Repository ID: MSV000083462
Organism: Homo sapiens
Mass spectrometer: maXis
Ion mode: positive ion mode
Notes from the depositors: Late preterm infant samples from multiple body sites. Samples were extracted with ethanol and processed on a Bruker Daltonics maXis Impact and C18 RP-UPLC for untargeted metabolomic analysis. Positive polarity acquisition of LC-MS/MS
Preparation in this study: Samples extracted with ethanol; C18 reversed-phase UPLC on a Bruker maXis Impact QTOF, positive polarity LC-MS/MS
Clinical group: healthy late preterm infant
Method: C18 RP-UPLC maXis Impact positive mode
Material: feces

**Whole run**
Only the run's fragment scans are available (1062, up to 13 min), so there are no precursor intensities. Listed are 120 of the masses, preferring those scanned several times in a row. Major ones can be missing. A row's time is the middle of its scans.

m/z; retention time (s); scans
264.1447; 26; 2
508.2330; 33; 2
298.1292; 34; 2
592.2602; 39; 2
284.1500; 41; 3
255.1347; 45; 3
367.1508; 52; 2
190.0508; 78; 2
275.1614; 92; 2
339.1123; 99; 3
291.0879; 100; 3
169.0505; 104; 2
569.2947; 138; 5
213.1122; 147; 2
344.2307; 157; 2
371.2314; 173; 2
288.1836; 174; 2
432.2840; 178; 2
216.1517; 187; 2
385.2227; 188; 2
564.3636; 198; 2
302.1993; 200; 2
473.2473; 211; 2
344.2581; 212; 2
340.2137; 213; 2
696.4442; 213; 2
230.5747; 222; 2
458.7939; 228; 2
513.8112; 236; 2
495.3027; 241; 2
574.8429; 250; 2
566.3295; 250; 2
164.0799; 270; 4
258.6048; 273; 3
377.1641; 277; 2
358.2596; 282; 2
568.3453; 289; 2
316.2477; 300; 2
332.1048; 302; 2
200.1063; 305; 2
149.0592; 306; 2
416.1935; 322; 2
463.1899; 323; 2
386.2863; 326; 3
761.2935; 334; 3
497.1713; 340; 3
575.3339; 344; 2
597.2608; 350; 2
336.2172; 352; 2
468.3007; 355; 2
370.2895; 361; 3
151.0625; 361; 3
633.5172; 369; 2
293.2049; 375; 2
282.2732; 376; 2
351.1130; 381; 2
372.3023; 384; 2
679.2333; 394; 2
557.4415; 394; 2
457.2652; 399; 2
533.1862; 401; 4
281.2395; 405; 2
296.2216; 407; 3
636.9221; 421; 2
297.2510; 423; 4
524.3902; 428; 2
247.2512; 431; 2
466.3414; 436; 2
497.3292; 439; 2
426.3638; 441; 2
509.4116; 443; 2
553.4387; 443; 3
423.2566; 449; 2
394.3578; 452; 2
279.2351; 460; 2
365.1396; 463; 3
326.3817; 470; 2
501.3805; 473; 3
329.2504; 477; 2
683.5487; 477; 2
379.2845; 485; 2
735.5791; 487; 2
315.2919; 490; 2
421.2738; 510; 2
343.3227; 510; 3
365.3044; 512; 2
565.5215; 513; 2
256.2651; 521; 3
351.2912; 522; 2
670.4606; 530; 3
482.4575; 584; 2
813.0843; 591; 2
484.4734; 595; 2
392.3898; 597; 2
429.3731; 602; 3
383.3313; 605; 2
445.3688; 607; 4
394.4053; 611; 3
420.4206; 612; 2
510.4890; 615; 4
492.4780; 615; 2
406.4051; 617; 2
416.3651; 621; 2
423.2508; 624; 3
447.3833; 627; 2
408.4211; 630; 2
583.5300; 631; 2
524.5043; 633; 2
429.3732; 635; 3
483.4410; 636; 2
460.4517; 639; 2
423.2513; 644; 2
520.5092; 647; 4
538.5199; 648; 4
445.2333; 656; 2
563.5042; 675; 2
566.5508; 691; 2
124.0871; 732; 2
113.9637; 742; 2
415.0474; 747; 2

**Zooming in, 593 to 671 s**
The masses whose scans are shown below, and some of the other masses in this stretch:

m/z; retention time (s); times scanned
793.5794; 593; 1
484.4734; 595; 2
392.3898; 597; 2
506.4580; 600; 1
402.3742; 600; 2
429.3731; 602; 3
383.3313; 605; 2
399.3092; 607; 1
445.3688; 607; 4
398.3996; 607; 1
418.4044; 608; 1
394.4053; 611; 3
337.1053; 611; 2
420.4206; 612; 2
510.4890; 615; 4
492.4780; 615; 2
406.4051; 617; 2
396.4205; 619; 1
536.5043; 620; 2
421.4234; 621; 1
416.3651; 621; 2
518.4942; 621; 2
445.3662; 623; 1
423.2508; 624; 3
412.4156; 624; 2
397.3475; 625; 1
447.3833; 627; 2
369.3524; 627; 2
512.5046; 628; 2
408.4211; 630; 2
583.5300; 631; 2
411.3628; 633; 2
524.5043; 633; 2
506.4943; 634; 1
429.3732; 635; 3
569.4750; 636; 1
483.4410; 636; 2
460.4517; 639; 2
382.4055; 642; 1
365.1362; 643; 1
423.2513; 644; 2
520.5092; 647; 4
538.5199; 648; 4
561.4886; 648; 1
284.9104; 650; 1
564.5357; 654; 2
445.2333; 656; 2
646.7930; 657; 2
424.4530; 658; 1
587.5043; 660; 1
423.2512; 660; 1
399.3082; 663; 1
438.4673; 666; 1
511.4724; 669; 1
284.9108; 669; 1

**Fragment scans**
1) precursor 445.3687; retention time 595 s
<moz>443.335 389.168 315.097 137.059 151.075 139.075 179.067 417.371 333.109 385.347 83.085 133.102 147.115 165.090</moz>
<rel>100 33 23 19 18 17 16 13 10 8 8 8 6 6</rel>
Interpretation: Ion formula C29H49O3+; adduct and structure open. A better scan would help confirm this. Some main peaks are unassigned, so the spectrum may be mixed.

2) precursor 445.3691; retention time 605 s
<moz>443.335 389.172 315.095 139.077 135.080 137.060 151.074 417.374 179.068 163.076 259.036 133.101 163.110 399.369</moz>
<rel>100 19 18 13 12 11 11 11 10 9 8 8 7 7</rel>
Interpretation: Ion formula C29H49O3+; adduct and structure open. A better scan would help confirm this. Some main peaks are unassigned, so the spectrum may be mixed.

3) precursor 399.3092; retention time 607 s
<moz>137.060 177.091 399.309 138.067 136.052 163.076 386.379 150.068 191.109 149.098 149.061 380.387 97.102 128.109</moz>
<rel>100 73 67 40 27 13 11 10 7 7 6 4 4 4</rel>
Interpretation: Formula candidates: C23H43O5+ 0.22.

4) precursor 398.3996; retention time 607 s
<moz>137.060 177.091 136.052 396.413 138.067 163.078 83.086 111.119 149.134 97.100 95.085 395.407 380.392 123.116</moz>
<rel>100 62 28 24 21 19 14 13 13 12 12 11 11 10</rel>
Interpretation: Best ion formula, uncertain: C25H52NO2+. A better scan would help confirm this.

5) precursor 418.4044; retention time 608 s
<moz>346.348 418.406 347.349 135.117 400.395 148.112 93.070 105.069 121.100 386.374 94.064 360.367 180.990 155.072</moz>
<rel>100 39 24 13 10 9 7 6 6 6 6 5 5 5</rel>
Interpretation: Best ion formula, uncertain: C26H53NNaO+. Another ion of the same compound would help confirm this.

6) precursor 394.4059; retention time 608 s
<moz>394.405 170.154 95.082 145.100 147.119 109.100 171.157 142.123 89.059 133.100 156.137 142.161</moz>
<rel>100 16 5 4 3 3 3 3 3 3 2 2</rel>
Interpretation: Best ion formula, uncertain: C26H52NO+.
Candidates for C26H51NO [M+H]+, with the chance of each:
N-butyldocos-13-enamide, CCCCCCCCC=CCCCCCCCCCCCC(=O)NCCCC 0.16
azacycloheptacosan-2-one, O=C1CCCCCCCCCCCCCCCCCCCCCCCCCN1 0.04
none of these 0.80
Peak assignments:
394.405 = C26H52NO+ (precursor)
170.154 = C10H20NO+
156.137 = C9H18NO+
147.119 = C11H15+
142.161 = C9H20N+
142.123 = C8H16NO+
133.100 = C10H13+
109.100 = C8H13+

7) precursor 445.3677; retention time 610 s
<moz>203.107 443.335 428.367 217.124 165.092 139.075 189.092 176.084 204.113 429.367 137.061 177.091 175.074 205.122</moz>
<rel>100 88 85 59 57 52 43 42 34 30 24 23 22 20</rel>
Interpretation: Ion C29H49O3+, likely [M+H]+ of C29H48O3; structure open. Class: Prenol lipids. A better scan would help confirm this.
Candidates for C29H48O3 [M+H]+, with the chance of each:
Cc1c(C)c2c(c(C)c1O)CCC(C)(CCCC(C)CCCC(C)CCCC(C)C=O)O2 (in silico) 0.06
Cc1c(C)c2c(c(C)c1O)CC(=O)C(C)(CCCC(C)CCCC(C)CCCC(C)C)O2 0.03
Cc1c(C)c2c(c(C)c1O)CCC(C)(CCCC(C)CCCC(C)CCCC1(C)CO1)O2 (in silico) 0.03
none of these 0.88
Peak assignments:
217.124 = C14H17O2+
205.122 = C13H17O2+
203.107 = C13H15O2+
189.092 = C12H13O2+
177.091 = C11H13O2+
165.092 = C10H13O2+
139.075 = C8H11O2+
137.061 = C8H9O2+

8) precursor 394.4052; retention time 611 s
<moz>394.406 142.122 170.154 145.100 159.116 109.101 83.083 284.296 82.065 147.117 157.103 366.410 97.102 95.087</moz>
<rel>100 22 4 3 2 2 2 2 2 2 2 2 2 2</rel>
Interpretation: Ion C26H52NO+, likely [M+H]+ of C26H51NO; structure open.
Peak assignments:
366.410 = C25H52N+ (loss of CO)
284.296 = C18H38NO+
170.154 = C10H20NO+
147.117 = C11H15+
142.122 = C8H16NO+
109.101 = C8H13+
97.102 = C7H13+
95.087 = C7H11+
82.065 = C5H8N+

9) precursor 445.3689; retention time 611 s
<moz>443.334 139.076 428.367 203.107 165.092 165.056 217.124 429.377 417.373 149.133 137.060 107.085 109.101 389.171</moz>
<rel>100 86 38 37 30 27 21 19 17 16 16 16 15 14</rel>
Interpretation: Ion C29H49O3+, likely [M+H]+ of C29H48O3; structure open. Class: Prenol lipids. A better scan would help confirm this.
Candidates for C29H48O3 [M+H]+, with the chance of each:
Cc1c(C)c2c(c(C)c1O)CCC(C)(CCCC(C)CCCC(C)CCCC(C)C=O)O2 (in silico) 0.06
Cc1c(C)c2c(c(C)c1O)CC(=O)C(C)(CCCC(C)CCCC(C)CCCC(C)C)O2 0.03
Cc1c(C)c2c(c(C)c1O)CCC(C)(CCCC(C)CCCC(C)CCCC1(C)CO1)O2 (in silico) 0.03
none of these 0.88
Peak assignments:
417.373 = C28H49O2+ (loss of CO)
217.124 = C14H17O2+
203.107 = C13H15O2+
165.092 = C10H13O2+
165.056 = C9H9O3+
149.133 = C11H17+
139.076 = C8H11O2+
137.060 = C8H9O2+
109.101 = C8H13+
107.085 = C8H11+

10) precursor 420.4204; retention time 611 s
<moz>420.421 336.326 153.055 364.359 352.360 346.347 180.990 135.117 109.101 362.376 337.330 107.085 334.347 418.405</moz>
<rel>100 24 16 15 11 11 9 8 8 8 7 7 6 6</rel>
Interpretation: Losses from the precursor: C4H8 to 364.359, C5H8 to 352.360.

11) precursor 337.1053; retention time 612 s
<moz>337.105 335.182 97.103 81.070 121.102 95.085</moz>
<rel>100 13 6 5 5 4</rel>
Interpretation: Best ion formula, uncertain: C18H18NaO5+.
Peak assignments:
337.105 = C18H18NaO5+ (precursor)
121.102 = C9H13+
97.103 = C7H13+
95.085 = C7H11+
81.070 = C6H9+

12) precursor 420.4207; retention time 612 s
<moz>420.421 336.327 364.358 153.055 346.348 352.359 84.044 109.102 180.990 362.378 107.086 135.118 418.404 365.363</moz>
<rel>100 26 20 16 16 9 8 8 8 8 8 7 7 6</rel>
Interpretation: Losses from the precursor: C4H8 to 364.358, C5H8 to 352.359. By mass alone: 135.118 C10H15+.

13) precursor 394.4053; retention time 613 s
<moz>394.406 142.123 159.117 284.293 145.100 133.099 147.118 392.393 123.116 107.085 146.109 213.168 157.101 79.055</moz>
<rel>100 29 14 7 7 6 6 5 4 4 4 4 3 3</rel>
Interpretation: Ion C26H52NO+, likely [M+H]+ of C26H51NO; structure open. A better scan would help confirm this.
Candidates for C26H51NO [M+H]+, with the chance of each:
N-butyldocos-13-enamide, CCCCCCCCC=CCCCCCCCCCCCC(=O)NCCCC 0.35
none of these 0.65
Peak assignments:
394.406 = C26H52NO+ (precursor)
284.293 = C18H38NO+
147.118 = C11H15+
142.123 = C8H16NO+
123.116 = C9H15+
107.085 = C8H11+
79.055 = C6H7+

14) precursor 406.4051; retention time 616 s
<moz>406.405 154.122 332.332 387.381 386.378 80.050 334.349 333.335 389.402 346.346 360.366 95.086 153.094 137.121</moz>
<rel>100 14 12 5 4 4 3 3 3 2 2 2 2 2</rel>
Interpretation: Losses from the precursor: C2H6O to 360.366.

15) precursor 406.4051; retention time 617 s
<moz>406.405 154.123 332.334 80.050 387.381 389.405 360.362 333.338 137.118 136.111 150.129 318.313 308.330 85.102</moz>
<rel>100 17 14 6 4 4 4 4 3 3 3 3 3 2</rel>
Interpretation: Losses from the precursor: C2H6O to 360.362. Formula candidates: C27H52NO+ 0.74. The first would be C27H51NO as [M+H]+. Under C27H52NO+: peaks explained: 360.362 C25H46N+, 332.334 C23H42N+, 308.330 C21H42N+, 154.123 C9H16NO+, 150.129 C10H16N+, 136.111 C9H14N+, 85.102 C6H13+, 80.050 C5H6N+.

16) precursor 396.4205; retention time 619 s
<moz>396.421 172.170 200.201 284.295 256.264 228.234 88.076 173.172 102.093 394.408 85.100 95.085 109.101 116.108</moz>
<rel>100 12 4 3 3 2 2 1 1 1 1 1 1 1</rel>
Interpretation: [M+H]+ of C26H53NO; a weak lead is N-octyloctadecanamide, CCCCCCCCCCCCCCCCCC(=O)NCCCCCCCC or something close to it.
Candidates for C26H53NO [M+H]+, with the chance of each:
N-octyloctadecanamide, CCCCCCCCCCCCCCCCCC(=O)NCCCCCCCC 0.13
N-hexadecyldecanamide, CCCCCCCCCCCCCCCCNC(=O)CCCCCCCCC 0.12
16-methyl-N-octylheptadecanamide, CCCCCCCCNC(=O)CCCCCCCCCCCCCCC(C)C 0.07
N,N-dioctyldecanamide, CCCCCCCCCC(=O)N(CCCCCCCC)CCCCCCCC 0.04
none of these 0.64
Peak assignments:
396.421 = C26H54NO+ (precursor)
284.295 = C18H38NO+
256.264 = C16H34NO+
228.234 = C14H30NO+
200.201 = C12H26NO+
172.170 = C10H22NO+
116.108 = C6H14NO+
109.101 = C8H13+
102.093 = C5H12NO+
95.085 = C7H11+
88.076 = C4H10NO+
85.100 = C6H13+

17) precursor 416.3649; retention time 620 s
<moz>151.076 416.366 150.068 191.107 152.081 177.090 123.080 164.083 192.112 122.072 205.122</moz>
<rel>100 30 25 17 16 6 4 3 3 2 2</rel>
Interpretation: Formula candidates: C26H46N3O+ 0.60. The first would be C26H45N3O as [M+H]+.

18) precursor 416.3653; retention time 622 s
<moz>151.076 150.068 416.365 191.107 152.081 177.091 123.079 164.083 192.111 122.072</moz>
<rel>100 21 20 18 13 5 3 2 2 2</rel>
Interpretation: Formula candidates: C26H46N3O+ 0.54. The first would be C26H45N3O as [M+H]+.

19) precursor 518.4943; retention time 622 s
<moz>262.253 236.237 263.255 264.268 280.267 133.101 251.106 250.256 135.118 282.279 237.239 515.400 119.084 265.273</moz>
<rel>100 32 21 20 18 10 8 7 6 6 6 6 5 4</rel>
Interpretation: A weak lead: Cer 34:2;O2, C34H65NO3, [M+H-H2O]+.
Peak assignments:
282.279 = C18H36NO+
280.267 = C18H34NO+
264.268 = C18H34N+
262.253 = C18H32N+
250.256 = C17H32N+
236.237 = C16H30N+
135.118 = C10H15+
133.101 = C10H13+
119.084 = C9H11+

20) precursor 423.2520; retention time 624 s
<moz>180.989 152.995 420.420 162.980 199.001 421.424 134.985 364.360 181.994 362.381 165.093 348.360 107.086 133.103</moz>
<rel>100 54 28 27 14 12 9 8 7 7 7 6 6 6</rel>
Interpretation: Ion C20H40O7P+, likely [M+H]+ of C20H39O7P; structure open.
Candidates for C20H39O7P [M+H]+, with the chance of each:
dibutyl 2-dibutoxyphosphorylbutanedioate, CCCCOC(=O)CC(C(=O)OCCCC)P(=O)(OCCCC)OCCCC 0.36
(1,4-dioctoxy-1,4-dioxobutan-2-yl)phosphonic acid, CCCCCCCCOC(=O)CC(C(=O)OCCCCCCCC)P(=O)(O)O 0.13
none of these 0.51
Peak assignments:
180.989 = C4H6O6P+
165.093 = C10H13O2+
162.980 = C4H4O5P+
152.995 = C3H6O5P+
134.985 = C3H4O4P+
133.103 = C10H13+
107.086 = C8H11+

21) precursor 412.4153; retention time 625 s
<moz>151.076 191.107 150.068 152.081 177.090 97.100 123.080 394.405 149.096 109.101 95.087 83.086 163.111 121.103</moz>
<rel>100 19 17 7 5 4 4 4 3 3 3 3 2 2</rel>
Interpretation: Formula candidates: C26H54NO2+ 0.90. The first would be C26H53NO2 as [M+H]+. Under C26H54NO2+: assigned product ions: 123.080 C8H11O+, 97.100 C7H13+.

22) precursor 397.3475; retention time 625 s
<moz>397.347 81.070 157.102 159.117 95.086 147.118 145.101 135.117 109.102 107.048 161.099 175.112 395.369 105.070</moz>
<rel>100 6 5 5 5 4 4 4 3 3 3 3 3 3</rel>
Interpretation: Ion formula C28H45O+; adduct and structure open. Class: Steroids and steroid derivatives.
Candidates for C28H44O [M+H]+, with the chance of each:
ergosta-5,7,24(28)-trien-3beta-ol, C=C(CCC(C)C1CCC2C3=CC=C4CC(O)CCC4(C)C3CCC21C)C(C)C 0.21
none of these 0.79
Peak assignments:
397.347 = C28H45O+ (precursor)
175.112 = C12H15O+
159.117 = C12H15+
157.102 = C12H13+
147.118 = C11H15+
145.101 = C11H13+
135.117 = C10H15+
109.102 = C8H13+
107.048 = C7H7O+
105.070 = C8H9+
95.086 = C7H11+
81.070 = C6H9+

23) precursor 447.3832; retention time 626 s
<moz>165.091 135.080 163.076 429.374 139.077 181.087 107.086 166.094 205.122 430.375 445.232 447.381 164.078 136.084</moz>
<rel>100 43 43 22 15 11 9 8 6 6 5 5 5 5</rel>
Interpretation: Ion C29H51O3+, likely [M+H]+ of C29H50O3; structure open. Class: Prenol lipids.
Candidates for C29H50O3 [M+H]+, with the chance of each:
Tocopherylquinone, CC1=C(C)C(=O)C(CCC(C)(O)CCCC(C)CCCC(C)CCCC(C)C)=C(C)C1=O 0.50
CC1=C(C)C(=O)C2(CCC(C)CCCC(C)CCCC(C)CCCC(C)C)OC2(C)C1=O 0.06
CC1=C(C)C2=C(CCC(C)(CCCC(C)CCCC(C)CCCC(C)C)O2)C(C)(O)C1=O 0.06
Cc1c(O)c(C)c2c(c1CO)OC(C)(CCCC(C)CCCC(C)CCCC(C)C)CC2 0.05
CC1=C(C)C(C)(O)C(=O)C2=C1OC(C)(CCCC(C)CCCC(C)CCCC(C)C)CC2 0.04
none of these 0.29
Peak assignments:
447.381 = C29H51O3+ (precursor)
429.374 = C29H49O2+ (loss of H2O)
205.122 = C13H17O2+
181.087 = C10H13O3+
165.091 = C10H13O2+
163.076 = C10H11O2+
139.077 = C8H11O2+
135.080 = C9H11O+
107.086 = C8H11+

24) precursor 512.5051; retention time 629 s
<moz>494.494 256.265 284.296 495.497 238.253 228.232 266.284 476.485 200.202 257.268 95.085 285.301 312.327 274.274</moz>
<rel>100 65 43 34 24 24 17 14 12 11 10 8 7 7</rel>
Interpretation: Ion C32H66NO3+, likely [M+H]+ of C32H65NO3; structure open.
Peak assignments:
494.494 = C32H64NO2+ (loss of H2O)
476.485 = C32H62NO+ (loss of 2 H2O)
312.327 = C20H42NO+
284.296 = C18H38NO+
274.274 = C16H36NO2+
266.284 = C18H36N+
256.265 = C16H34NO+
238.253 = C16H32N+
228.232 = C14H30NO+
200.202 = C12H26NO+
95.085 = C7H11+

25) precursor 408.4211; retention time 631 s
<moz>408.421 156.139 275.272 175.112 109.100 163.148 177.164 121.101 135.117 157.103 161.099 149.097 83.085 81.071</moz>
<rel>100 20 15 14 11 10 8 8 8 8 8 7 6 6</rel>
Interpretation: Ion C27H54NO+, likely [M+H]+ of C27H53NO; structure open. A better scan would help confirm this.
Candidates for C27H53NO [M+H]+, with the chance of each:
N-pentyldocos-11-enamide, CCCCCCCCCCC=CCCCCCCCCCC(=O)NCCCCC 0.28
none of these 0.72
Peak assignments:
408.421 = C27H54NO+ (precursor)
177.164 = C13H21+
163.148 = C12H19+
156.139 = C9H18NO+
135.117 = C10H15+
121.101 = C9H13+
109.100 = C8H13+
83.085 = C6H11+
81.071 = C6H9+

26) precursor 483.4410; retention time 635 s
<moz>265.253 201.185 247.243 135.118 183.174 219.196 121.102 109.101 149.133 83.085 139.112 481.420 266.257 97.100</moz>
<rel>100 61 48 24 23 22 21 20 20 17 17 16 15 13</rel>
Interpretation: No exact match. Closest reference: a known compound, CCCCCCCCCCCCCCCCCCCC(OC(=O)CCCCCCCCCCC)C(=O)O ([M+H]+ 525.4877), shifted by -42.0470 (-C3H6). So [M+H]+ of C30H58O4. The link is tentative.
Peak assignments:
265.253 = C18H33O+
247.243 = C18H31+
219.196 = C12H27O3+
201.185 = C12H25O2+
149.133 = C11H17+
139.112 = C9H15O+
135.118 = C10H15+
121.102 = C9H13+
109.101 = C8H13+

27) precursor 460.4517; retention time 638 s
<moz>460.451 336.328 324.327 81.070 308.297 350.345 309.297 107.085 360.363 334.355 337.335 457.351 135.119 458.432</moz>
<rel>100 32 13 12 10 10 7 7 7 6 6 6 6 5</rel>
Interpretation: Best ion formula, uncertain: C31H58NO+.
Candidates for C31H57NO [M+H]+, with the chance of each:
N-hexadecyl-3,7,11-trimethyldodeca-2,6,10-trienamide, CCCCCCCCCCCCCCCCNC(=O)C=C(C)CCC=C(C)CCC=C(C)C 0.11
none of these 0.89
Peak assignments:
460.451 = C31H58NO+ (precursor)
360.363 = C25H46N+
350.345 = C23H44NO+
336.328 = C22H42NO+
324.327 = C21H42NO+
308.297 = C20H38NO+
135.119 = C10H15+
107.085 = C8H11+
81.070 = C6H9+

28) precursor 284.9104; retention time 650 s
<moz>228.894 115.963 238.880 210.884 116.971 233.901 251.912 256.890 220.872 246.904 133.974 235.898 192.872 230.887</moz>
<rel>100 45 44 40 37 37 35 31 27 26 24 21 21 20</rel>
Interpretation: Reads as inorganic or metal-containing ion.

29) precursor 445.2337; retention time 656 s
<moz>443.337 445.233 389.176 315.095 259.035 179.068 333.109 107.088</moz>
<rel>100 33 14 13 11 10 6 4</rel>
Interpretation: Best ion formula, uncertain: C20H39NaO7P+. Some main peaks are unassigned, so the spectrum may be mixed.

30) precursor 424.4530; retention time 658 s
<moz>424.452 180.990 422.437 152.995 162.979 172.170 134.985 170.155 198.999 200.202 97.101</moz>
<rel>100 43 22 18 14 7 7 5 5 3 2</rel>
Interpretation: Ion formula C28H58NO+; adduct and structure open. A better scan would help confirm this.

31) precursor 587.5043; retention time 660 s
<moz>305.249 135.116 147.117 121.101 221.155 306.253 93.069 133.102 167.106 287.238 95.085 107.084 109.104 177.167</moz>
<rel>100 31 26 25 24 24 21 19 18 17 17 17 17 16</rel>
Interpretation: Ion formula C38H67O4+; adduct and structure open. Class: Fatty Acyls.
Peak assignments:
305.249 = C20H33O2+
287.238 = C20H31O+
221.155 = C14H21O2+
167.106 = C10H15O2+
147.117 = C11H15+
135.116 = C10H15+
133.102 = C10H13+
121.101 = C9H13+
107.084 = C8H11+
95.085 = C7H11+
93.069 = C7H9+

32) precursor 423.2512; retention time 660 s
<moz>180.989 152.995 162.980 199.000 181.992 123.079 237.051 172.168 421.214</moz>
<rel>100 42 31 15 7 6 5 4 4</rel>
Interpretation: [M+H]+ of C20H39O7P; best candidate, uncertain: dibutyl 2-dibutoxyphosphorylbutanedioate, CCCCOC(=O)CC(C(=O)OCCCC)P(=O)(OCCCC)OCCCC. A better scan would help confirm this.
Candidates for C20H39O7P [M+H]+, with the chance of each:
dibutyl 2-dibutoxyphosphorylbutanedioate, CCCCOC(=O)CC(C(=O)OCCCC)P(=O)(OCCCC)OCCCC 0.58
none of these 0.42
Peak assignments:
237.051 = C8H14O6P+
199.000 = C4H8O7P+
180.989 = C4H6O6P+
162.980 = C4H4O5P+
152.995 = C3H6O5P+
123.079 = C8H11O+

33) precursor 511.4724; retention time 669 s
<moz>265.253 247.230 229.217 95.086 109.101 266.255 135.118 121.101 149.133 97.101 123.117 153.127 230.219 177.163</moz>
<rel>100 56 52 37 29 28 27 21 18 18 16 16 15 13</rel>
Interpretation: Ion formula C32H63O4+; adduct and structure open. Class: Fatty Acyls.
Peak assignments:
265.253 = C18H33O+
247.230 = C14H31O3+
229.217 = C14H29O2+
177.163 = C13H21+
153.127 = C10H17O+
149.133 = C11H17+
135.118 = C10H15+
123.117 = C9H15+
121.101 = C9H13+
109.101 = C8H13+
97.101 = C7H13+
95.086 = C7H11+

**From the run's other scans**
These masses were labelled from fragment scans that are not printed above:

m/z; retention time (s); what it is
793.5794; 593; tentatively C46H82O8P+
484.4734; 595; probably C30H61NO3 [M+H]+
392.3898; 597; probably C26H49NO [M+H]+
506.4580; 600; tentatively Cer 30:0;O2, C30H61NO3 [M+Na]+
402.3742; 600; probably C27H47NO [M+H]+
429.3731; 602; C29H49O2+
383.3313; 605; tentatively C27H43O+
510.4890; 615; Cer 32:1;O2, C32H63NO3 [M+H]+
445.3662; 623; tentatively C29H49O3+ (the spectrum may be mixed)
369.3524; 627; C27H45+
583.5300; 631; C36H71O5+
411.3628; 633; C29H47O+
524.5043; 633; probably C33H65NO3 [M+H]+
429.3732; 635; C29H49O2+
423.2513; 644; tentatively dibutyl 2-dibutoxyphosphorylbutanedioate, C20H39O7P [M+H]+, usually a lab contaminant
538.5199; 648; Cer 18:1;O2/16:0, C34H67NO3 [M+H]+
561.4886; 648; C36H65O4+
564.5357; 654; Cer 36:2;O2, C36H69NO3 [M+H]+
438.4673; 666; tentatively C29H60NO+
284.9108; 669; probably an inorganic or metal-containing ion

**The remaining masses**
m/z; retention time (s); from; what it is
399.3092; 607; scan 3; unassigned
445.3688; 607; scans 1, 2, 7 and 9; probably C29H48O3 [M+H]+
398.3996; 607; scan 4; tentatively C25H52NO2+
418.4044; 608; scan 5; tentatively C26H53NNaO+
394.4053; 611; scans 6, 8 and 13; probably C26H51NO [M+H]+
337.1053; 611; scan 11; tentatively C18H18NaO5+
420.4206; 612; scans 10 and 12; unassigned
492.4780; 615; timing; probably [M+H-H2O]+ of the molecule that gives 510.4890 (Cer 32:1;O2)
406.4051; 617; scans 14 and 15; unassigned
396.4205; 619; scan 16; tentatively N-octyloctadecanamide or an isomer, C26H53NO [M+H]+, usually a lab contaminant
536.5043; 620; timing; probably [M+H]+ of the molecule that gives 518.4942 (tentatively Cer 34:2;O2)
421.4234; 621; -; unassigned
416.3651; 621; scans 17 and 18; unassigned
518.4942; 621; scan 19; tentatively Cer 34:2;O2, C34H65NO3 [M+H-H2O]+
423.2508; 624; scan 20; probably C20H39O7P [M+H]+
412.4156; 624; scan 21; unassigned
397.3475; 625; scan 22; C28H45O+
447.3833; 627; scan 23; probably C29H50O3 [M+H]+
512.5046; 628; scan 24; probably C32H65NO3 [M+H]+
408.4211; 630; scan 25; probably C27H53NO [M+H]+
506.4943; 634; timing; probably [M+H-H2O]+ of the molecule that gives 524.5043 (C33H65NO3)
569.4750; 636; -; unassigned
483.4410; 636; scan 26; probably C30H58O4 [M+H]+
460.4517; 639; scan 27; tentatively C31H58NO+
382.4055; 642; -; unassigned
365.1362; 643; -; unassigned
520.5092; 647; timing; probably [M+H-H2O]+ of the molecule that gives 538.5199 (Cer 18:1;O2/16:0)
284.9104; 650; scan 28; probably an inorganic or metal-containing ion
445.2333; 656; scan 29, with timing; probably [M+Na]+ of the molecule that gives 423.2512 (tentatively dibutyl 2-dibutoxyphosphorylbutanedioate), usually a lab contaminant
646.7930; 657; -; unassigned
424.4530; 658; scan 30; probably C28H58NO+
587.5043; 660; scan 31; C38H67O4+
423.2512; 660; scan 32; tentatively dibutyl 2-dibutoxyphosphorylbutanedioate, C20H39O7P [M+H]+, usually a lab contaminant
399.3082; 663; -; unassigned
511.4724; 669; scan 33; C32H63O4+

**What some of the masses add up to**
- At 615 s, 2 masses probably come from one molecule, Cer 32:1;O2 (C32H63NO3): 510.4890 [M+H]+ and 492.4780 [M+H-H2O]+.
- At 621 s, 2 masses probably come from one molecule, tentatively Cer 34:2;O2 (C34H65NO3): 518.4942 [M+H-H2O]+ and 536.5043 [M+H]+.
- At 633 s, 2 masses probably come from one molecule, C33H65NO3: 524.5043 [M+H]+ and 506.4943 [M+H-H2O]+.
- At 648 s, 2 masses probably come from one molecule, Cer 18:1;O2/16:0 (C34H67NO3): 538.5199 [M+H]+ and 520.5092 [M+H-H2O]+.
- At 660 s, 2 masses probably come from one molecule, tentatively dibutyl 2-dibutoxyphosphorylbutanedioate (C20H39O7P), usually a lab contaminant: 423.2512 [M+H]+ and 445.2333 [M+Na]+.